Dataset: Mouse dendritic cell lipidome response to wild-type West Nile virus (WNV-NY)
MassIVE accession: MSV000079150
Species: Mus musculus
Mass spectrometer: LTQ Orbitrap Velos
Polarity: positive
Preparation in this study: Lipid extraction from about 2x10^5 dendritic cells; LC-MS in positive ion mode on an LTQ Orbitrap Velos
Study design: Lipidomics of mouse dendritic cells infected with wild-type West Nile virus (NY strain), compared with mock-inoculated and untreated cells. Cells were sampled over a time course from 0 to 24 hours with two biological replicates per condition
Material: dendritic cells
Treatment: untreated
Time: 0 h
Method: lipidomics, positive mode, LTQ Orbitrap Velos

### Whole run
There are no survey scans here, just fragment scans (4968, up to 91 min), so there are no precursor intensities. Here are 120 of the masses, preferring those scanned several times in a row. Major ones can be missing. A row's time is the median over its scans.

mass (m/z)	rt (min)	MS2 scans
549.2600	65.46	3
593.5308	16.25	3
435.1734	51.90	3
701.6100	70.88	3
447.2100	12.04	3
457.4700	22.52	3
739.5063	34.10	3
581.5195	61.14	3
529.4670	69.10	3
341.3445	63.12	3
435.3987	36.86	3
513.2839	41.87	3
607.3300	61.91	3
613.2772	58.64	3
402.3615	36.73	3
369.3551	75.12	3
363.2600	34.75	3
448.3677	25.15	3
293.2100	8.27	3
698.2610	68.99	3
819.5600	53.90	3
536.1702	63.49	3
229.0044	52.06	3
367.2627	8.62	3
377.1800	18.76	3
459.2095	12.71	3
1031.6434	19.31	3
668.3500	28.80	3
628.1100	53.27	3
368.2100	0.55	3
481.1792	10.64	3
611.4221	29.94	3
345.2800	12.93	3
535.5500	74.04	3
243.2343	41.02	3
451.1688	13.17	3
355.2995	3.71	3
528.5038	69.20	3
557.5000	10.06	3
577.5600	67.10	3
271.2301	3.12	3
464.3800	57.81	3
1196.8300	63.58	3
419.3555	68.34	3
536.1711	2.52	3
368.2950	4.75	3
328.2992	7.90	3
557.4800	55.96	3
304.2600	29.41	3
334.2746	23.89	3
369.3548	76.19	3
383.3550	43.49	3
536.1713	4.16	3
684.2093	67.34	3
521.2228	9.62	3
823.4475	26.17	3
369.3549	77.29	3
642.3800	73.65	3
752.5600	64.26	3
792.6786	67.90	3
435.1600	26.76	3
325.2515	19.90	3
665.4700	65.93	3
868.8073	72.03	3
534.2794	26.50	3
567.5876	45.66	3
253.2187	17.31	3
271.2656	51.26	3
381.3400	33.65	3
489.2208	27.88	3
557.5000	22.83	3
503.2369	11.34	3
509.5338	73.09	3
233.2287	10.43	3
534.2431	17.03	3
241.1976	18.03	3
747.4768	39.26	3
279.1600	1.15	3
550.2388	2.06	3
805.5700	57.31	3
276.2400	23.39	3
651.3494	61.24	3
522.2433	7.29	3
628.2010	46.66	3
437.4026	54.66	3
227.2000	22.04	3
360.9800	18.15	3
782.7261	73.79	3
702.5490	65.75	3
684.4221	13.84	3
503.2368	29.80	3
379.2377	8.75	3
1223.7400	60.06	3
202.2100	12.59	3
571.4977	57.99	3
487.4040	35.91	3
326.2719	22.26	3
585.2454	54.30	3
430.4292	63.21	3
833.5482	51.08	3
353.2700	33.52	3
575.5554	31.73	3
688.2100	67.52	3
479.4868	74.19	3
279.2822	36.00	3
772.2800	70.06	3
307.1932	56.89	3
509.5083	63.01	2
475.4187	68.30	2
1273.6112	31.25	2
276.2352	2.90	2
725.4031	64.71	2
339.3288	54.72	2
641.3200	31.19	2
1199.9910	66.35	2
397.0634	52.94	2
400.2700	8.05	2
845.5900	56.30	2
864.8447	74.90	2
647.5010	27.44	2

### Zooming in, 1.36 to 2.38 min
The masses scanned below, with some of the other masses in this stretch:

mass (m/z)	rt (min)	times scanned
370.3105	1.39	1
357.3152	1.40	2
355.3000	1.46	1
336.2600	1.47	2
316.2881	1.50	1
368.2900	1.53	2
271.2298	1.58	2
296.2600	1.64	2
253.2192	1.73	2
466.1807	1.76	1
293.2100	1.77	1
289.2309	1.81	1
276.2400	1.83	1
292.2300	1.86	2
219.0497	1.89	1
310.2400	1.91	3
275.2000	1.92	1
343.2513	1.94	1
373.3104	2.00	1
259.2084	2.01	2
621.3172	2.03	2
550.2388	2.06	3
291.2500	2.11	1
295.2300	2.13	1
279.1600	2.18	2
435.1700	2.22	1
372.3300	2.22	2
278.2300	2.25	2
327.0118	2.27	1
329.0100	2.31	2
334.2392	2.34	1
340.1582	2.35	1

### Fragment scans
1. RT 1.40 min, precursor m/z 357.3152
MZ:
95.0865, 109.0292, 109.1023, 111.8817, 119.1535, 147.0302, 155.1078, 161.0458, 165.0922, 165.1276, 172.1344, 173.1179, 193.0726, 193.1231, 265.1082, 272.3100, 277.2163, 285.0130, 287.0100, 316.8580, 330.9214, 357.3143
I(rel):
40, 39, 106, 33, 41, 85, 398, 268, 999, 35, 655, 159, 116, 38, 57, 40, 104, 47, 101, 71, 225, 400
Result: Small ions: 155.1078 C9H15O2+, 147.0302 C5H7O5+, 109.1023 C8H13+. Tentative formulas, best first: C20H41N2O3+ 0.24. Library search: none.

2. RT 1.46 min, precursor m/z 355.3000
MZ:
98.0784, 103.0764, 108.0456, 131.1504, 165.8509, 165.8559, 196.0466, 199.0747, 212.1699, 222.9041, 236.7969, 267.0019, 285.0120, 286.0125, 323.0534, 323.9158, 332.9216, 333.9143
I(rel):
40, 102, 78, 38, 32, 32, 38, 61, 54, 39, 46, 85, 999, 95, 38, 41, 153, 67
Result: Reads as siloxane background ion.

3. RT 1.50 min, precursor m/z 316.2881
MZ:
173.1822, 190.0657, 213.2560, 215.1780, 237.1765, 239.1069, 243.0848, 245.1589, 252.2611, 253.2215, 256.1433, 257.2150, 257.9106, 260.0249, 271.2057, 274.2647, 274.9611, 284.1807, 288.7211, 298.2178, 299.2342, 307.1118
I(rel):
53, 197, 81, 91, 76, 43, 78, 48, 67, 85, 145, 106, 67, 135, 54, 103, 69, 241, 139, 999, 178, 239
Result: Tentative composition C18H38NO3+. Some main peaks are unassigned, so the spectrum may be mixed.

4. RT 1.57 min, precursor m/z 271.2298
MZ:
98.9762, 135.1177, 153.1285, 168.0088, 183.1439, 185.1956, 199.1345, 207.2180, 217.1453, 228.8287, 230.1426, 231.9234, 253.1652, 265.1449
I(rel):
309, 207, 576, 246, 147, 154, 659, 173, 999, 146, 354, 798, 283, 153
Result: Small ions: 153.1285 C10H17O+. No confident formula. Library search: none.

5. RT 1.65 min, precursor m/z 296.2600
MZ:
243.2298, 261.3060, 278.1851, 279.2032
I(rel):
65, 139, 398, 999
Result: The ion is C18H34NO2+. A better scan would help confirm this. Some main peaks are unassigned, so the spectrum may be mixed.

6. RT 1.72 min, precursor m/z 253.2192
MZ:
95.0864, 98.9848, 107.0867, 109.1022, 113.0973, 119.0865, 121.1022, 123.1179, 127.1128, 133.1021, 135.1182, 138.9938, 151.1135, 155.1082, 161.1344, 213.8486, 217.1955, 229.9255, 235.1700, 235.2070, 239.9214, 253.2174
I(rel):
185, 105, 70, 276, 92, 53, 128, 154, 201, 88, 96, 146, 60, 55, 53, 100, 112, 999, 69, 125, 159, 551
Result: Small ions: 155.1082 C9H15O2+, 151.1135 C10H15O+, 135.1182 C10H15+, 127.1128 C8H15O+, 123.1179 C9H15+, 121.1022 C9H13+, 113.0973 C7H13O+, 109.1022 C8H13+, 107.0867 C8H11+. No confident formula. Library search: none.

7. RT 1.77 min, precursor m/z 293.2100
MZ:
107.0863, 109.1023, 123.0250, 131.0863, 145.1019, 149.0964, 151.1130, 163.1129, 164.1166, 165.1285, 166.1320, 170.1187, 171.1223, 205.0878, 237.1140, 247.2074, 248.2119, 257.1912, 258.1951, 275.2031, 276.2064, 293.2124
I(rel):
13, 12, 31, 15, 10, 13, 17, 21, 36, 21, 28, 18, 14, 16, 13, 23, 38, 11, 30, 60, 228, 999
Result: Tentative formulas, best first: C13H29N2O5+ 0.69. The first would be C13H28N2O5 as [M+H]+. If C13H29N2O5+: fragments: 165.1285 C11H17O+, 163.1129 C11H15O+, 151.1130 C10H15O+, 145.1019 C11H13+, 131.0863 C10H11+, 109.1023 C8H13+, 107.0863 C8H11+. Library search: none.

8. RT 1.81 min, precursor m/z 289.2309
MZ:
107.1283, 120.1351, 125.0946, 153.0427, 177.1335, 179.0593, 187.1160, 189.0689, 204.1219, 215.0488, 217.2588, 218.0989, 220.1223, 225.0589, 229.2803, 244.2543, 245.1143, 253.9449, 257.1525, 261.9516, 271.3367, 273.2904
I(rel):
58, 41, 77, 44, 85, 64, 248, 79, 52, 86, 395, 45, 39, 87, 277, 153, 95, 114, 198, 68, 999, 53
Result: Tentative composition C18H29N2O+. A better scan would help confirm this. Some main peaks are unassigned, so the spectrum may be mixed.

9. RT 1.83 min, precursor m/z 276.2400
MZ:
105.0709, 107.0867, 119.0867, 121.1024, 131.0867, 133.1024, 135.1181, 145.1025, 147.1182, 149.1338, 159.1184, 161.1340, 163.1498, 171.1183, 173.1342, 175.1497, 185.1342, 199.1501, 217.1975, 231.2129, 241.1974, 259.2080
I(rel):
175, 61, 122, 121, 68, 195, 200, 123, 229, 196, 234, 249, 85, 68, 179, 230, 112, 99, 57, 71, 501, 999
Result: No confident formula. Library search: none.

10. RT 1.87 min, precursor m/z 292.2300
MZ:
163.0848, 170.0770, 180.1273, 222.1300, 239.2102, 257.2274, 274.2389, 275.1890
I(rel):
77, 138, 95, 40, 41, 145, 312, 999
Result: Tentative composition C18H30NO2+.

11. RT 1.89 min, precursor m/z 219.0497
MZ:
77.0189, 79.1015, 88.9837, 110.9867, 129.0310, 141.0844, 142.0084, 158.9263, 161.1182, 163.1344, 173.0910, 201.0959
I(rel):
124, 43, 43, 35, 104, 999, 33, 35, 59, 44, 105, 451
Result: Tentative composition C12H11O2S+. A better scan would help confirm this. Some main peaks are unassigned, so the spectrum may be mixed.

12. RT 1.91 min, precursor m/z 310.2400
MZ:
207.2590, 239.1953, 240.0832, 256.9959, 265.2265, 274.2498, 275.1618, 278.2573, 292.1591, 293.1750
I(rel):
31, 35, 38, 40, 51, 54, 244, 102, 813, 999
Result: The ion is C18H32NO3+. A better scan would help confirm this. Some main peaks are unassigned, so the spectrum may be mixed.

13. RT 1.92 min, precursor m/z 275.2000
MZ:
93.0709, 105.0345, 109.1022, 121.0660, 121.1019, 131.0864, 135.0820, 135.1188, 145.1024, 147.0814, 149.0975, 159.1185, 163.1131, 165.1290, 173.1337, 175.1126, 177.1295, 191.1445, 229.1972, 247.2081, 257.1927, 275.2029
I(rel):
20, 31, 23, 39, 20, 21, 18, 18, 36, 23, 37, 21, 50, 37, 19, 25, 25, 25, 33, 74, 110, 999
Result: Small ions: 173.1337 C13H17+, 165.1290 C11H17O+, 163.1131 C11H15O+, 149.0975 C10H13O+, 145.1024 C11H13+, 131.0864 C10H11+, 121.1019 C9H13+, 121.0660 C8H9O+, 109.1022 C8H13+, 93.0709 C7H9+. No confident formula. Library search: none.

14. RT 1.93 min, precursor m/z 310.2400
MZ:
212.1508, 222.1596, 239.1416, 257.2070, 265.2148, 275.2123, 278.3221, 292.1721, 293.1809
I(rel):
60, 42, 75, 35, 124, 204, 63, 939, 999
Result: The ion is C18H32NO3+. A better scan would help confirm this. Some main peaks are unassigned, so the spectrum may be mixed.

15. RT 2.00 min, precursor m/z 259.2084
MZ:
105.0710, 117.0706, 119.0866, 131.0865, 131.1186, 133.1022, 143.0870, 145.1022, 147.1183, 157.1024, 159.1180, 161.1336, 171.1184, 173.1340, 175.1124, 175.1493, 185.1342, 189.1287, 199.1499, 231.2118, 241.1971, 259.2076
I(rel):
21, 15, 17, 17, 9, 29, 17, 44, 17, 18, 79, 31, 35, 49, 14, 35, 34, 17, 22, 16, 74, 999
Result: Tentative composition C18H27O+.
Fragment ions: 105.0710 C8H9+ | 117.0706 C9H9+ | 119.0866 C9H11+ | 131.0865 C10H11+ | 133.1022 C10H13+ | 143.0870 C11H11+ | 145.1022 C11H13+ | 147.1183 C11H15+ | 157.1024 C12H13+ | 159.1180 C12H15+ | 161.1336 C12H17+ (loss of C6H10O) | 171.1184 C13H15+ (loss of C5H12O) | 173.1340 C13H17+ (loss of C5H10O) | 175.1124 C12H15O+ (loss of C6H12) | 175.1493 C13H19+ (loss of C5H8O) | 185.1342 C14H17+ (loss of C4H10O) | 189.1287 C13H17O+ (loss of C5H10) | 199.1499 C15H19+ (loss of C3H8O) | 231.2118 C17H27+ (loss of CO) | 241.1971 C18H25+ (loss of H2O) | 259.2076 C18H27O+ (precursor)

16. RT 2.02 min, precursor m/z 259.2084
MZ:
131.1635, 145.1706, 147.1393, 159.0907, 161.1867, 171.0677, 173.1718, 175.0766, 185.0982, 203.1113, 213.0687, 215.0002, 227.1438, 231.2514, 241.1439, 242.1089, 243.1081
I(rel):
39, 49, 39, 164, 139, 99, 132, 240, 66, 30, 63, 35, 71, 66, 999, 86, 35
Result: The ion is C18H27O+. A better scan would help confirm this. Some main peaks are unassigned, so the spectrum may be mixed.

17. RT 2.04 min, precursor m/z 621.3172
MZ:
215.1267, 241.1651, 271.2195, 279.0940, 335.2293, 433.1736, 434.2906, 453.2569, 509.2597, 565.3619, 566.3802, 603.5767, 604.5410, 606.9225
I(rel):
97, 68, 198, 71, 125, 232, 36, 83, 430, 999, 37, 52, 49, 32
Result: The ion is C33H51O7P2+. A better scan would help confirm this.

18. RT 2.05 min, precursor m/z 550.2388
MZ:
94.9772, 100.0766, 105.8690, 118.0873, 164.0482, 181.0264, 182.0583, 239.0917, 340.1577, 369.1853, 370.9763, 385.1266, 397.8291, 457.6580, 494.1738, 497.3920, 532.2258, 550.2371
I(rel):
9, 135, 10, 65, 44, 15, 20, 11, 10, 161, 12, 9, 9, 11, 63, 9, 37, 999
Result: Tentative formulas, best first: C33H32N3O5+ 0.53. The first would be C33H31N3O5 as [M+H]+. If C33H32N3O5+: fragments: 532.2258 C33H30N3O4+, 494.1738 C29H24N3O5+, 385.1266 C28H17O2+, 369.1853 C21H25N2O4+, 340.1577 C20H22NO4+, 182.0583 C7H8N3O3+, 181.0264 C7H5N2O4+, 118.0873 C5H12NO2+, 100.0766 C5H10NO+. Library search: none.

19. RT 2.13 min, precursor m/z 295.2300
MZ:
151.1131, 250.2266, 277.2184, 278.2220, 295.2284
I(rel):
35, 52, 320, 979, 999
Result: Ion C18H31O3+, likely [M+H]+ of C18H30O3; structure open.

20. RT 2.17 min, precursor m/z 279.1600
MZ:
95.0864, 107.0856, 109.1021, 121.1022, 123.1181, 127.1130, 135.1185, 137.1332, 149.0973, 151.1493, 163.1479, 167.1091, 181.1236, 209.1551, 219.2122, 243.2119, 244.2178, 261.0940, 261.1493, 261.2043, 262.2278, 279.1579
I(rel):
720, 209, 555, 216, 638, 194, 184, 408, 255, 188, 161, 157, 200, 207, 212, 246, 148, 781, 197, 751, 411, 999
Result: Precursor loses H2O to 261.1493. Small ions: 151.1493 C11H19+, 149.0973 C10H13O+, 137.1332 C10H17+, 135.1185 C10H15+, 127.1130 C8H15O+, 123.1181 C9H15+, 121.1022 C9H13+, 109.1021 C8H13+, 95.0864 C7H11+. No confident formula. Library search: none.

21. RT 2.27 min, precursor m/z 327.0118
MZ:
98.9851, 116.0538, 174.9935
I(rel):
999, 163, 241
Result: Ion C9H19Cl3O4P+, likely [M+H]+ of C9H18Cl3O4P; structure open. Class: Organic phosphoric acids and derivatives.
Ranked candidates for C9H18Cl3O4P [M+H]+: Tris(1-chloro-2-propyl)phosphate, CC(CCl)OP(=O)(OC(C)CCl)OC(C)CCl: 0.09 | Tris(2-chloropropyl) phosphate, CC(Cl)COP(=O)(OCC(C)Cl)OCC(C)Cl: 0.04 | Tris(3-chloropropyl) phosphate, O=P(OCCCCl)(OCCCCl)OCCCCl: 0.03 | something else: 0.84

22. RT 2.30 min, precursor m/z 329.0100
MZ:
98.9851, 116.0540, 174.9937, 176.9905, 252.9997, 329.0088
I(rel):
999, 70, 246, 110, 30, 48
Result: Reads as inorganic or metal-containing ion. A better scan would help confirm this.

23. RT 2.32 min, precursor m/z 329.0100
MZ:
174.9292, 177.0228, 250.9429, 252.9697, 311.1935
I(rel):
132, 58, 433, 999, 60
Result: Reads as inorganic or metal-containing ion. A better scan would help confirm this.

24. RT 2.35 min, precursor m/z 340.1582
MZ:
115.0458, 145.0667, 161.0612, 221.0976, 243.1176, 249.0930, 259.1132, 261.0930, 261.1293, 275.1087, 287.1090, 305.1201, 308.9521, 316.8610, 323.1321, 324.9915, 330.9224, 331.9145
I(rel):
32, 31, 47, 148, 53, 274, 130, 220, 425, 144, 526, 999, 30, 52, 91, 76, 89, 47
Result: Tentative composition C20H22NO4+.
Fragment ions: 161.0612 C10H9O2+ | 221.0976 C16H13O+ | 249.0930 C17H13O2+ (loss of C3H9NO2) | 259.1132 C19H15O+ | 261.0930 C18H13O2+ | 261.1293 C19H17O+ (loss of CH5NO3) | 275.1087 C19H15O2+ | 287.1090 C20H15O2+ (loss of 2 H2O + NH3) | 305.1201 C20H17O3+ (loss of H2O + NH3)

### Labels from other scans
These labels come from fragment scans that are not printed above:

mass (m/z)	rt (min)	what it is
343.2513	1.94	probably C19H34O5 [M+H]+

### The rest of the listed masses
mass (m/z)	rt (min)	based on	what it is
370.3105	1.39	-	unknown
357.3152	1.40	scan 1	unknown
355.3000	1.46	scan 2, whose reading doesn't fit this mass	unknown
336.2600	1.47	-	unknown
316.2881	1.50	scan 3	tentatively C18H38NO3+ (the spectrum may be mixed)
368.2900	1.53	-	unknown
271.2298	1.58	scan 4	unknown
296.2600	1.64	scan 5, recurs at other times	probably C18H34NO2+ (the spectrum may be mixed) (perhaps background, or a peak's tail)
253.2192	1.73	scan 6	unknown
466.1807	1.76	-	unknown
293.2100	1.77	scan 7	unknown
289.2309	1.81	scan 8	tentatively C18H29N2O+ (the spectrum may be mixed)
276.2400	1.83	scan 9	unknown
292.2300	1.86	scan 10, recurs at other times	tentatively C18H30NO2+ (perhaps background, or a peak's tail)
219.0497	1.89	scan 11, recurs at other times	tentatively C12H11O2S+ (the spectrum may be mixed) (perhaps background, or a peak's tail)
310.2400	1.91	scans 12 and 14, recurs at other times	probably C18H32NO3+ (the spectrum may be mixed) (perhaps background, or a peak's tail)
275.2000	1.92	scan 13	unknown
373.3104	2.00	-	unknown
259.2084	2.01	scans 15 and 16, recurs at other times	tentatively C18H27O+ (perhaps background, or a peak's tail)
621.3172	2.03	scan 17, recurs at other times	probably C33H51O7P2+ (perhaps background, or a peak's tail)
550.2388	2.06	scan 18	unknown
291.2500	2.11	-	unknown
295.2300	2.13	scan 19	probably C18H30O3 [M+H]+
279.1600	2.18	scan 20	unknown
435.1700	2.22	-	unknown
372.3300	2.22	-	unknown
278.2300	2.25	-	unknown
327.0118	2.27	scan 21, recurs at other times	probably C9H18Cl3O4P [M+H]+ (perhaps background, or a peak's tail)
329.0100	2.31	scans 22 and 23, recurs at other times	probably an inorganic or metal-containing ion (perhaps background, or a peak's tail)
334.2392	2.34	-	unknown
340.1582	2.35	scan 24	tentatively C20H22NO4+